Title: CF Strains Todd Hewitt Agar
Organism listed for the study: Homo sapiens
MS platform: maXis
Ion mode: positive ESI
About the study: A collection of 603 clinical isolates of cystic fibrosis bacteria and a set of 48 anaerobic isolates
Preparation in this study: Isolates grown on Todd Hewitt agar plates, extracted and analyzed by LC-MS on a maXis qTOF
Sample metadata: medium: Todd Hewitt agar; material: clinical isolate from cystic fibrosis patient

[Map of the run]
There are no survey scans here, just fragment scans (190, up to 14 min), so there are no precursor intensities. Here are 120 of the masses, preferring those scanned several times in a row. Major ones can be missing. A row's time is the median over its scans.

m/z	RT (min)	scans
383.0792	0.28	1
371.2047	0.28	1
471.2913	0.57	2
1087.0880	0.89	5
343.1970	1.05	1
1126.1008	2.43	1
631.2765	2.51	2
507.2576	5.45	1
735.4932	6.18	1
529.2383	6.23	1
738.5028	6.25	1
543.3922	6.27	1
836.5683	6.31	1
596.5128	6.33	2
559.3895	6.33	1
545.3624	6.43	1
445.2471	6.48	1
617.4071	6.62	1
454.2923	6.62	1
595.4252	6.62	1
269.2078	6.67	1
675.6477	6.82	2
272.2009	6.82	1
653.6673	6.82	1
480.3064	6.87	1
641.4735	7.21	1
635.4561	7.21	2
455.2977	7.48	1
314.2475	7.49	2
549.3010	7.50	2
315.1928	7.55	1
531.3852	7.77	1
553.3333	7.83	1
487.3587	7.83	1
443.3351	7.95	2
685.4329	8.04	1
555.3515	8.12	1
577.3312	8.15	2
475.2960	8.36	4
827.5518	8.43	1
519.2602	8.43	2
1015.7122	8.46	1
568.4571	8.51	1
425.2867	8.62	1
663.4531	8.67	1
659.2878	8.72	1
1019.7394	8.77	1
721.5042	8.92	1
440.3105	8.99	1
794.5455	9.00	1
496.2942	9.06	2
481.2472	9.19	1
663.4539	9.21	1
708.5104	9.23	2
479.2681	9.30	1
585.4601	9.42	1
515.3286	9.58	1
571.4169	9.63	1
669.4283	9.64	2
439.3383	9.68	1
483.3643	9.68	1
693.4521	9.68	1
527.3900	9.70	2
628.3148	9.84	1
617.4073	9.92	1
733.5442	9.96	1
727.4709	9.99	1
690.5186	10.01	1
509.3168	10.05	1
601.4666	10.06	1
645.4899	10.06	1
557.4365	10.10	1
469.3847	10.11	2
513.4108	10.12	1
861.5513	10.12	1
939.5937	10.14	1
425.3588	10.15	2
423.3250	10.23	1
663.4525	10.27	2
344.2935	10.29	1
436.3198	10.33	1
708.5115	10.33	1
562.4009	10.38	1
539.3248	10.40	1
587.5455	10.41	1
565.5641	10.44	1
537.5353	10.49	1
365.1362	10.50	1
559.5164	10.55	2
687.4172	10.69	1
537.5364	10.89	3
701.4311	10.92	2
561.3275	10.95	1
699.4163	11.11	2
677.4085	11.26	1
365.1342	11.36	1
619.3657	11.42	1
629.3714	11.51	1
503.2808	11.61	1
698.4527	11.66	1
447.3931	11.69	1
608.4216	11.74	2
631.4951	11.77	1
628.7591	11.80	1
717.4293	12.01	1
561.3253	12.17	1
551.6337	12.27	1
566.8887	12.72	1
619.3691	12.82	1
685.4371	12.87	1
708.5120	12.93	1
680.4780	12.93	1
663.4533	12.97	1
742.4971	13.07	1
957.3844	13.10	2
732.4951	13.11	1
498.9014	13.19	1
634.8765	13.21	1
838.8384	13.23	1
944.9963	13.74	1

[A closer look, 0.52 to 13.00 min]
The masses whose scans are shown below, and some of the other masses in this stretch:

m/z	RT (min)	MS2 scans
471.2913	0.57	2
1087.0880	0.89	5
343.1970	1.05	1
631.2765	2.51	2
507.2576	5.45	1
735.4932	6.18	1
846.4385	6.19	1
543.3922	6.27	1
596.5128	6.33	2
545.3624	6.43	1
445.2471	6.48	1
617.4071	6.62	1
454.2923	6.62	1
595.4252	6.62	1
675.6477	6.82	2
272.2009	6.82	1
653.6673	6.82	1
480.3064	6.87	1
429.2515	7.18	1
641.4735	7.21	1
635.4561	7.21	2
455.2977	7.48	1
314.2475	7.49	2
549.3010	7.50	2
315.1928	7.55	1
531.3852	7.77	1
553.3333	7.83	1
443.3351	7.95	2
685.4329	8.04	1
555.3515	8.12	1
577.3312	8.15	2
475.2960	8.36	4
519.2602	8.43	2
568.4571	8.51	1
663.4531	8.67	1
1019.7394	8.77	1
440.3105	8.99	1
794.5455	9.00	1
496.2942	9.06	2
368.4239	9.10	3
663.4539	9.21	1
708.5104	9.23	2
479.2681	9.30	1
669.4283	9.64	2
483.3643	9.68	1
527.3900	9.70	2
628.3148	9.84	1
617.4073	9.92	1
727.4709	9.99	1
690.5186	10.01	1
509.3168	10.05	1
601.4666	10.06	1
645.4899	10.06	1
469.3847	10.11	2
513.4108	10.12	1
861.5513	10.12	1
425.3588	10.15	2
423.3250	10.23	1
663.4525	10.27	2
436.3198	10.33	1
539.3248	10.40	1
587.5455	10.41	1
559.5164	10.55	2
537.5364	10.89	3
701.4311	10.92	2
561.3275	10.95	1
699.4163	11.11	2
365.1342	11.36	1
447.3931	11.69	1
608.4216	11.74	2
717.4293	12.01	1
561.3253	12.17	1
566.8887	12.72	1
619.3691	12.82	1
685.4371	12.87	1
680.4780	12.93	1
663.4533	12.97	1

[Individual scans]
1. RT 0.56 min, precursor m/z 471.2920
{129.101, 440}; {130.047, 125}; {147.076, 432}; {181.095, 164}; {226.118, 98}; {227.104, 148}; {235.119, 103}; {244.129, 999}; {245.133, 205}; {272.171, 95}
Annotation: Ion C21H39N6O6+, likely [M+H]+ of C21H38N6O6; structure open. This scan alone may not settle the call.
Chance of each structure for C21H38N6O6 [M+H]+:
  CC(C)C(NC(=O)C(N)CCCCN)C(=O)N1CCCC1C(=O)NC(CCC(N)=O)C(=O)O (in silico) (14%)
  something else (86%)
Assigned peaks:
  m/z 129.101 C6H13N2O+
  m/z 147.076 C5H11N2O3+
  m/z 226.118 C10H16N3O3+
  m/z 244.129 C10H18N3O4+
  m/z 272.171 C11H22N5O3+ loss of C10H17NO3

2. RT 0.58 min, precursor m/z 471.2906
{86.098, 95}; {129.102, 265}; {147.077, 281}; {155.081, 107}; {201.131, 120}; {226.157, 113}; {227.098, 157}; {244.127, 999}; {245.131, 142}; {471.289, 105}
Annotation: Best ion formula, uncertain: C21H39N6O6+. This scan alone may not settle the call.
Chance of each structure for C21H38N6O6 [M+H]+:
  CC(C)C(NC(=O)C(N)CCCCN)C(=O)N1CCCC1C(=O)NC(CCC(N)=O)C(=O)O (in silico) (11%)
  something else (89%)
Assigned peaks:
  m/z 129.102 C6H13N2O+
  m/z 155.081 C7H11N2O2+
  m/z 226.157 C16H20N+
  m/z 227.098 C5H15N4O6+
  m/z 471.289 C21H39N6O6+ (precursor)

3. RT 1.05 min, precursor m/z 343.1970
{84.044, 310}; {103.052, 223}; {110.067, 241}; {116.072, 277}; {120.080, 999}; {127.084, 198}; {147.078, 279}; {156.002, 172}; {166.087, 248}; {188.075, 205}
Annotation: Fragments with one fitting formula: 120.080 C8H10N+, 84.044 C4H6NO+. Possible markers: 120.080 (phenylalanine immonium), 84.044 (glutamate or glutamine fragment). No formula scored well. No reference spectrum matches.

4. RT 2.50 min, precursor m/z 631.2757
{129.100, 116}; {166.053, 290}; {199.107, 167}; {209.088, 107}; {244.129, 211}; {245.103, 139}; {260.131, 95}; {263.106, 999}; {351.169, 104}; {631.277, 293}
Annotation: Ion C26H43N6O10S+, likely [M+H]+ of C26H42N6O10S; structure open. This scan alone may not settle the call.
Chance of each structure for C26H42N6O10S [M+H]+:
  CS(=O)CCC(NC(=O)C1CCCN1C(=O)C(CCC(=O)O)NC(=O)C(CCCCN)NC(=O)C1CCC(=O)N1)C(=O)O (in silico) (17%)
  something else (83%)
Assigned peaks:
  m/z 166.053 C5H12NO3S+
  m/z 199.107 C9H15N2O3+
  m/z 209.088 C5H13N4O5+
  m/z 244.129 C10H18N3O4+
  m/z 260.131 C12H22NO3S+
  m/z 351.169 C13H27N4O5S+
  m/z 631.277 C26H43N6O10S+ (precursor)

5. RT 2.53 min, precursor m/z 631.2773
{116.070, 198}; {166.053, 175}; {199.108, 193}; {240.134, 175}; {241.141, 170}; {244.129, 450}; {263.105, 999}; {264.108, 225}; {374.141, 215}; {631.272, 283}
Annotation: Best ion formula, uncertain: C26H43N6O10S+. This scan alone may not settle the call.
Chance of each structure for C26H42N6O10S [M+H]+:
  CS(=O)CCC(NC(=O)C1CCCN1C(=O)C(CCC(=O)O)NC(=O)C(CCCCN)NC(=O)C1CCC(=O)N1)C(=O)O (in silico) (14%)
  something else (86%)
Assigned peaks:
  m/z 116.070 C5H10NO2+
  m/z 166.053 C5H12NO3S+
  m/z 199.108 C9H15N2O3+
  m/z 240.134 C11H18N3O3+
  m/z 244.129 C10H18N3O4+
  m/z 631.272 C26H43N6O10S+ (precursor)

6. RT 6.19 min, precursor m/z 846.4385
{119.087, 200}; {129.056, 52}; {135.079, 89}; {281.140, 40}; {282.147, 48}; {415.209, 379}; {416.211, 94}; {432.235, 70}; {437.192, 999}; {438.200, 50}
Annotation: Best ion formula, uncertain: C48H64NO12+. This ion alone may not settle the call.
Assigned peaks:
  m/z 119.087 C9H11+
  m/z 282.147 C18H20NO2+
  m/z 415.209 C24H31O6+
  m/z 432.235 C24H34NO6+

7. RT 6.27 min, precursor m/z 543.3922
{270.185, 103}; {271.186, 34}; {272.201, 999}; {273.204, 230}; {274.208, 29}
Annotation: Best ion formula, uncertain: C36H51N2O2+.
Assigned peaks:
  m/z 270.185 C18H24NO+
  m/z 272.201 C18H26NO+

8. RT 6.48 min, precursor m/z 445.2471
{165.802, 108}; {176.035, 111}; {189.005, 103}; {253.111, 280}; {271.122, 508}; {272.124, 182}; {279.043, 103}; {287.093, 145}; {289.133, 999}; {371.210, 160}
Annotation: No formula scored well. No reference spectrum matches.

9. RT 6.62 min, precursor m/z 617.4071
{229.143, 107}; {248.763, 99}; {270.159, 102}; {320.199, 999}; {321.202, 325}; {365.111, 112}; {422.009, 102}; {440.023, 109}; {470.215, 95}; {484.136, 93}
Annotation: Best ion formula, uncertain: C40H54N2NaO2+. This ion alone may not settle the call.

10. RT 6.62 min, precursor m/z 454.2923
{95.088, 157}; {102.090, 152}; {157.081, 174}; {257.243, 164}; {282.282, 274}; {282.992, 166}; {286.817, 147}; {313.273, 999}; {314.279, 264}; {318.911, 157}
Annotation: Fragments are those of a lysophosphatidylethanolamine. Mass fits LPE 16:0, C21H44NO7P, as [M+H]+. The spectrum gives chain length, not branching or attachment site.
Assigned peaks:
  m/z 102.090 C5H12NO+
  m/z 313.273 C19H37O3+ loss of C2H8NO4P

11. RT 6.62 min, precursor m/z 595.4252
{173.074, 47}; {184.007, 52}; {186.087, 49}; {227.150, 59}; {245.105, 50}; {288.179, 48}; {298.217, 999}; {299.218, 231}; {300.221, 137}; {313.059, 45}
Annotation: Best ion formula, uncertain: C40H55N2O2+. This scan alone may not settle the call.
Assigned peaks:
  m/z 245.105 C17H13N2+
  m/z 298.217 C20H28NO+

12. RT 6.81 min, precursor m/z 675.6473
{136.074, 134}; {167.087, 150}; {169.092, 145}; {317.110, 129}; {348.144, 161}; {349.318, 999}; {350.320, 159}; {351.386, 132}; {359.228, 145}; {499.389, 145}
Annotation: Best ion formula, uncertain: C40H84N4NaO2+. This ion alone may not settle the call.

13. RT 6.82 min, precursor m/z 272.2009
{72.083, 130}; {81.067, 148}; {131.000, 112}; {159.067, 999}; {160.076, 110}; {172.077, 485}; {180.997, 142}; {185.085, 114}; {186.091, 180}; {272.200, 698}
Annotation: Ion C18H26NO+, likely [M+H]+ of C18H25NO; structure open. Class: Quinolines and derivatives.
Chance of each structure for C18H25NO [M+H]+:
  2-Nonylquinolin-4(1h)-One, CCCCCCCCCc1cc(=O)c2ccccc2[nH]1 (31%)
  something else (69%)
Assigned peaks:
  m/z 160.076 C10H10NO+ loss of C8H16
  m/z 172.077 C11H10NO+ loss of C7H16
  m/z 186.091 C12H12NO+ loss of C6H14
  m/z 272.200 C18H26NO+ (precursor)

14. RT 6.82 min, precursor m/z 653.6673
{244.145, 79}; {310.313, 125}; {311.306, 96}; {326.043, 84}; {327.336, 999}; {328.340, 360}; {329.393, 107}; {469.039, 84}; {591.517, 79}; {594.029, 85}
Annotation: Best ion formula, uncertain: C40H85N4O2+. This scan alone may not settle the call.
Assigned peaks:
  m/z 311.306 C19H39N2O+
  m/z 327.336 C20H43N2O+

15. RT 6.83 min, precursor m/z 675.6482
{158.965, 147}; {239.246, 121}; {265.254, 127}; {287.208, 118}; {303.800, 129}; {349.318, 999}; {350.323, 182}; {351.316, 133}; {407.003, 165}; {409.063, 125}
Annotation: Best ion formula, uncertain: C40H84N4NaO2+. This ion alone may not settle the call.

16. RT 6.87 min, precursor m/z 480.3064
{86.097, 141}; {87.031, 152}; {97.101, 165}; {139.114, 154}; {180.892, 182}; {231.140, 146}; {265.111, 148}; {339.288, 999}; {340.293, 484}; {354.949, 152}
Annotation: Fragments are those of a lysophosphatidylethanolamine. Mass fits LPE 18:1, C23H46NO7P, as [M+H]+.
Assigned peaks:
  m/z 97.101 C7H13+
  m/z 339.288 C21H39O3+ loss of C2H8NO4P

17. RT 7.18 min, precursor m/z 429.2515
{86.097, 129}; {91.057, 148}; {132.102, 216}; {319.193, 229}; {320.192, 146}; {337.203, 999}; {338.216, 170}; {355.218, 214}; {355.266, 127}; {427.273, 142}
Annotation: Fragments with one fitting formula: 132.102 C6H14NO2+, 86.097 C5H12N+. No formula scored well. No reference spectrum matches.

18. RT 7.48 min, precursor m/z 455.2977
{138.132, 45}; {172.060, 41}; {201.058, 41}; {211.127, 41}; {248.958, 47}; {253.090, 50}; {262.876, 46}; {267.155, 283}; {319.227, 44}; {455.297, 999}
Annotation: Best ion formula, uncertain: C23H44NaO7+. This scan alone may not settle the call.

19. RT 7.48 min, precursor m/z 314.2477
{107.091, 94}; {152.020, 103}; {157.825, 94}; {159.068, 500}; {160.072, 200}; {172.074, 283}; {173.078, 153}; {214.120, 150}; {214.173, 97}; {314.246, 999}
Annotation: Ion C21H32NO+, likely [M+H]+ of C21H31NO; structure open.

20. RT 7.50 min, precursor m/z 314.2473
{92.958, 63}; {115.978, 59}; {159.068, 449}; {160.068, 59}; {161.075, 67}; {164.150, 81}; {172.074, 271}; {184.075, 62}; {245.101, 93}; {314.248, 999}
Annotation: Ion C21H32NO+, likely [M+H]+ of C21H31NO; structure open.

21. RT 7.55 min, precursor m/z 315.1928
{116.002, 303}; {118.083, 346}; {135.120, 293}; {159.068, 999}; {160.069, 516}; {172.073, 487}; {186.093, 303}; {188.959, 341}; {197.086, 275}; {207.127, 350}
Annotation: Best ion formula, uncertain: C18H28NaO3+. This ion alone may not settle the call. Some main peaks are unassigned, so the spectrum may be mixed.

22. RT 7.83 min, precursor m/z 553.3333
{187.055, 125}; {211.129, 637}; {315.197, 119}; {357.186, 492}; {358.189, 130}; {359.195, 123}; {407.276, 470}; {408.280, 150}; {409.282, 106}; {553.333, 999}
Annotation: Ion C28H50NaO9+, likely [M+Na]+ of C28H50O9; structure open. Class: Fatty Acyls. This scan alone may not settle the call.
Chance of each structure for C28H50O9 [M+Na]+:
  CCCCCCC=CCC(CC(=O)OC(CCCCCCC)CC(=O)O)OC1OC(C)C(O)C(O)C1O (11%)
  CCCCCCCC=CC(CC(=O)O)OC(=O)CC(CCCCCCC)OC1OC(C)C(O)C(O)C1O (in silico) (10%)
  something else (79%)
Assigned peaks:
  m/z 211.129 C10H20NaO3+
  m/z 357.186 C16H30NaO7+ loss of C12H20O2
  m/z 407.276 C22H40NaO5+ loss of C6H10O4
  m/z 553.333 C28H50NaO9+ (precursor)

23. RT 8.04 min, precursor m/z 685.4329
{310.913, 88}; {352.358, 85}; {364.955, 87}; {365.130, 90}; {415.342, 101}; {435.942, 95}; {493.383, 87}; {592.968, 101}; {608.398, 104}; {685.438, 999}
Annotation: Ion formula C42H63NaO4P+; adduct and structure open. This ion alone may not settle the call.

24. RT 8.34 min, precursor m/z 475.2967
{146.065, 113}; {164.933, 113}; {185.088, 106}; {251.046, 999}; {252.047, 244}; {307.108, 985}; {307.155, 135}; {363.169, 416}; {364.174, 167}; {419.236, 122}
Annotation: Best ion formula, uncertain: C28H44O4P+. Class: Organic phosphoric acids and derivatives.
Chance of each structure for C28H43O4P [M+H]+:
  CC(C)(C)CC(C)(C)c1ccc(OP(=O)(O)Oc2ccc(C(C)(C)CC(C)(C)C)cc2)cc1 (20%)
  bis(4-tert-butylphenyl) 2-ethylhexyl phosphate, CCCCC(CC)COP(=O)(Oc1ccc(C(C)(C)C)cc1)Oc1ccc(C(C)(C)C)cc1 (14%)
  bis(2,4-ditert-butylphenyl) hydrogen phosphate, CC(C)(C)c1ccc(OP(=O)(O)Oc2ccc(C(C)(C)C)cc2C(C)(C)C)c(C(C)(C)C)c1 (9%)
  something else (57%)
Assigned peaks:
  m/z 251.046 C12H12O4P+
  m/z 307.108 C16H20O4P+ loss of C12H24
  m/z 363.169 C20H28O4P+ loss of C8H16
  m/z 419.236 C24H36O4P+ loss of C4H8

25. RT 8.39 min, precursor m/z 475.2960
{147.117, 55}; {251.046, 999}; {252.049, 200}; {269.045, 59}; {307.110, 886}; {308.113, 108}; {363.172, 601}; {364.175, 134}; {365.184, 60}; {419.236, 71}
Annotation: [M+H]+ of C28H43O4P; best candidate, uncertain: bis(2,4-ditert-butylphenyl) hydrogen phosphate, CC(C)(C)c1ccc(OP(=O)(O)Oc2ccc(C(C)(C)C)cc2C(C)(C)C)c(C(C)(C)C)c1. Class: Organic phosphoric acids and derivatives.
Chance of each structure for C28H43O4P [M+H]+:
  bis(2,4-ditert-butylphenyl) hydrogen phosphate, CC(C)(C)c1ccc(OP(=O)(O)Oc2ccc(C(C)(C)C)cc2C(C)(C)C)c(C(C)(C)C)c1 (67%)
  something else (33%)
Assigned peaks:
  m/z 147.117 C11H15+
  m/z 307.110 C16H20O4P+ loss of C12H24
  m/z 363.172 C20H28O4P+ loss of C8H16
  m/z 365.184 C20H30O4P+ loss of C8H14
  m/z 419.236 C24H36O4P+ loss of C4H8

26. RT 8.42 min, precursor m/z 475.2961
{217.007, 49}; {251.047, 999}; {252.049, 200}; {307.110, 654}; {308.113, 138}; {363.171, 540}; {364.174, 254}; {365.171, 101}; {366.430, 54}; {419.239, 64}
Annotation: Ion C28H44O4P+, likely [M+H]+ of C28H43O4P; structure open. This scan alone may not settle the call.
Chance of each structure for C28H43O4P [M+H]+:
  CC(C)(C)CC(C)(C)c1ccc(OP(=O)(O)Oc2ccc(C(C)(C)CC(C)(C)C)cc2)cc1 (24%)
  bis(4-octylphenyl) hydrogen phosphate, CCCCCCCCc1ccc(OP(=O)(O)Oc2ccc(CCCCCCCC)cc2)cc1 (3%)
  bis(2,4-ditert-butylphenyl) hydrogen phosphate, CC(C)(C)c1ccc(OP(=O)(O)Oc2ccc(C(C)(C)C)cc2C(C)(C)C)c(C(C)(C)C)c1 (3%)
  something else (70%)
Assigned peaks:
  m/z 307.110 C16H20O4P+ loss of C12H24
  m/z 363.171 C20H28O4P+ loss of C8H16

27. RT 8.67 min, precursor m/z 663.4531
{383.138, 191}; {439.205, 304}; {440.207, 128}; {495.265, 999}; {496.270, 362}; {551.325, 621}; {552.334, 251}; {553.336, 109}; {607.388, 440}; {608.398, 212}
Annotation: Level 3: C42H63O4P | [M+H]+ | Tris(2,4-di-tert-butylphenyl)phosphate or isomer | CC(C)(C)c1ccc(OP(=O)(Oc2ccc(C(C)(C)C)cc2C(C)(C)C)Oc2ccc(C(C)(C)C)cc2C(C)(C)C)c(C(C)(C)C)c1. Compound class: Organic phosphoric acids and derivatives.
Assigned peaks:
  m/z 383.138 C22H24O4P+
  m/z 439.205 C26H32O4P+
  m/z 495.265 C30H40O4P+ loss of C12H24
  m/z 551.325 C34H48O4P+ loss of C8H16
  m/z 607.388 C38H56O4P+ loss of C4H8

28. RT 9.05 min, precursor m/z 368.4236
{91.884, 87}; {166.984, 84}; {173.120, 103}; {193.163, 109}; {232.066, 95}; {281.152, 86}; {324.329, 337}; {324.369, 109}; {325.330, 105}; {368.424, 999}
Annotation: Best ion formula, uncertain: C25H54N+. This scan alone may not settle the call.

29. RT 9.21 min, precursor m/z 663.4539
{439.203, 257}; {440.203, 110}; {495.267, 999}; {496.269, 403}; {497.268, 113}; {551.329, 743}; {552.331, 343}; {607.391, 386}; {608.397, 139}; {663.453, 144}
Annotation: Formula C42H63O4P, ion [M+H]+. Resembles Tris(2,4-di-tert-butylphenyl)phosphate (CC(C)(C)c1ccc(OP(=O)(Oc2ccc(C(C)(C)C)cc2C(C)(C)C)Oc2ccc(C(C)(C)C)cc2C(C)(C)C)c(C(C)(C)C)c1) but not peak for peak; possibly an isomer. Compound class: Organic acids and derivatives / Organic phosphoric acids and derivatives.
Assigned peaks:
  m/z 439.203 C26H32O4P+
  m/z 495.267 C30H40O4P+ loss of C12H24
  m/z 551.329 C34H48O4P+ loss of C8H16
  m/z 607.391 C38H56O4P+ loss of C4H8
  m/z 663.453 C42H64O4P+ (precursor)

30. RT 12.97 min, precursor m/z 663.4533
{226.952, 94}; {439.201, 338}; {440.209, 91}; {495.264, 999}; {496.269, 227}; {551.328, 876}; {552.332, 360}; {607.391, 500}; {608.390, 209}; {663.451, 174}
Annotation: Neutral formula C42H63O4P ([M+H]+); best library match Tris(2,4-di-tert-butylphenyl)phosphate, SMILES CC(C)(C)c1ccc(OP(=O)(Oc2ccc(C(C)(C)C)cc2C(C)(C)C)Oc2ccc(C(C)(C)C)cc2C(C)(C)C)c(C(C)(C)C)c1. (Organic acids and derivatives > Organic phosphoric acids and derivatives).
Assigned peaks:
  m/z 439.201 C26H32O4P+
  m/z 495.264 C30H40O4P+ loss of C12H24
  m/z 551.328 C34H48O4P+ loss of C8H16
  m/z 607.391 C38H56O4P+ loss of C4H8
  m/z 663.451 C42H64O4P+ (precursor)

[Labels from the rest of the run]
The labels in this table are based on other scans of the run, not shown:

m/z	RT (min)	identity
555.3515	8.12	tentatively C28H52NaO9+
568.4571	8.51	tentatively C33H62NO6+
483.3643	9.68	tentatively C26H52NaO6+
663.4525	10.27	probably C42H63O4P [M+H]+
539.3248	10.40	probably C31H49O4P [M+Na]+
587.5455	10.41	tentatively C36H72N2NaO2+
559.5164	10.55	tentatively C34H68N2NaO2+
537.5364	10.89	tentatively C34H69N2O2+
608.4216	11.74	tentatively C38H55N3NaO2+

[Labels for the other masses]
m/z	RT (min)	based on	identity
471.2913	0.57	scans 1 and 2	probably C21H38N6O6 [M+H]+
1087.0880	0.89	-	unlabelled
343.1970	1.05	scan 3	unlabelled
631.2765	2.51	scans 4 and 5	probably C26H42N6O10S [M+H]+
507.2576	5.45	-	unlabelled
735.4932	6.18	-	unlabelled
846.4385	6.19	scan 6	tentatively C48H64NO12+
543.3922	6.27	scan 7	tentatively C36H51N2O2+
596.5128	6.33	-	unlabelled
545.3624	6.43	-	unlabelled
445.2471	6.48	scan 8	unlabelled
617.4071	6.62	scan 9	tentatively C40H54N2NaO2+
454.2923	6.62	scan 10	LPE 16:0, C21H44NO7P [M+H]+
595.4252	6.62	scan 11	tentatively C40H55N2O2+
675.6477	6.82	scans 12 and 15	tentatively C40H84N4NaO2+
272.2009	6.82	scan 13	probably C18H25NO [M+H]+
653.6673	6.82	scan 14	tentatively C40H85N4O2+
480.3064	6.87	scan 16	LPE 18:1, C23H46NO7P [M+H]+
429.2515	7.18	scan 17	unlabelled
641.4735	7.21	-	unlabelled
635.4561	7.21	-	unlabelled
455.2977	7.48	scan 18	tentatively C23H44NaO7+
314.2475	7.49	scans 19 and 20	probably C21H31NO [M+H]+
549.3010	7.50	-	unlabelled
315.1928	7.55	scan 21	tentatively C18H28NaO3+ (the spectrum may be mixed)
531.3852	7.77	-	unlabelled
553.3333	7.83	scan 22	probably C28H50O9 [M+Na]+
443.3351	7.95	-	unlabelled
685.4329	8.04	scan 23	probably C42H63NaO4P+
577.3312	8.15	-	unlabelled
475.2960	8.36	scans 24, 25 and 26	tentatively bis(2,4-ditert-butylphenyl) hydrogen phosphate, C28H43O4P [M+H]+, usually a lab contaminant
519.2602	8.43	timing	probably [M+2Na-H]+ of the molecule that gives 475.2960 (C28H43O4P), usually a lab contaminant
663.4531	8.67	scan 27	tentatively Tris(2,4-di-tert-butylphenyl)phosphate or an isomer, C42H63O4P [M+H]+, usually a lab contaminant
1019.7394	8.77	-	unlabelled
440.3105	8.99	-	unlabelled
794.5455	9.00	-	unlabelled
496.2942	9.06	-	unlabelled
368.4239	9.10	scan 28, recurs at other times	tentatively C25H54N+ (perhaps background, or a peak's tail)
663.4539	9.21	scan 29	tentatively Tris(2,4-di-tert-butylphenyl)phosphate or an isomer, C42H63O4P [M+H]+, usually a lab contaminant
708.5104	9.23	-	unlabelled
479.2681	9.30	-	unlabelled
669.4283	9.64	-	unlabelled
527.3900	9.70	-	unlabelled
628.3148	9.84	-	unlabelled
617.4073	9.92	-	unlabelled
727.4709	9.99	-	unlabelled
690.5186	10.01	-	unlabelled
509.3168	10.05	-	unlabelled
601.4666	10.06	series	probably an ethoxylated polymer, one of a series 44.026 Da apart in neutral mass
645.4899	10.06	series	probably an ethoxylated polymer, one of a series 44.026 Da apart in neutral mass
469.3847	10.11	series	probably an ethoxylated polymer, one of a series 44.026 Da apart in neutral mass
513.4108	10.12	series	probably an ethoxylated polymer, one of a series 44.026 Da apart in neutral mass
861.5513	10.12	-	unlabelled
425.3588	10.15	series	probably an ethoxylated polymer, one of a series 44.026 Da apart in neutral mass
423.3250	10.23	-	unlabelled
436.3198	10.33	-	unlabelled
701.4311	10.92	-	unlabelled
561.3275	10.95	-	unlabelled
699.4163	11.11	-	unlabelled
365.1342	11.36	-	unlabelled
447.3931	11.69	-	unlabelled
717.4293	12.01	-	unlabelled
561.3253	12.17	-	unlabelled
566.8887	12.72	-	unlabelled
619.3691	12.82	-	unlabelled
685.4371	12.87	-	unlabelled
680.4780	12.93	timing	probably [M+NH4]+ of the molecule that gives 663.4533 (putatively Tris(2,4-di-tert-butylphenyl)phosphate), usually a lab contaminant
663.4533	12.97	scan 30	putatively Tris(2,4-di-tert-butylphenyl)phosphate, C42H63O4P [M+H]+, usually a lab contaminant

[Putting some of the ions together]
- At 8.36 min, 2 masses probably come from one molecule, tentatively bis(2,4-ditert-butylphenyl) hydrogen phosphate (C28H43O4P), usually a lab contaminant: 475.2960 [M+H]+ and 519.2602 [M+2Na-H]+.
- At 12.97 min, 2 masses probably come from one molecule, putatively Tris(2,4-di-tert-butylphenyl)phosphate (C42H63O4P), usually a lab contaminant: 663.4533 [M+H]+ and 680.4780 [M+NH4]+.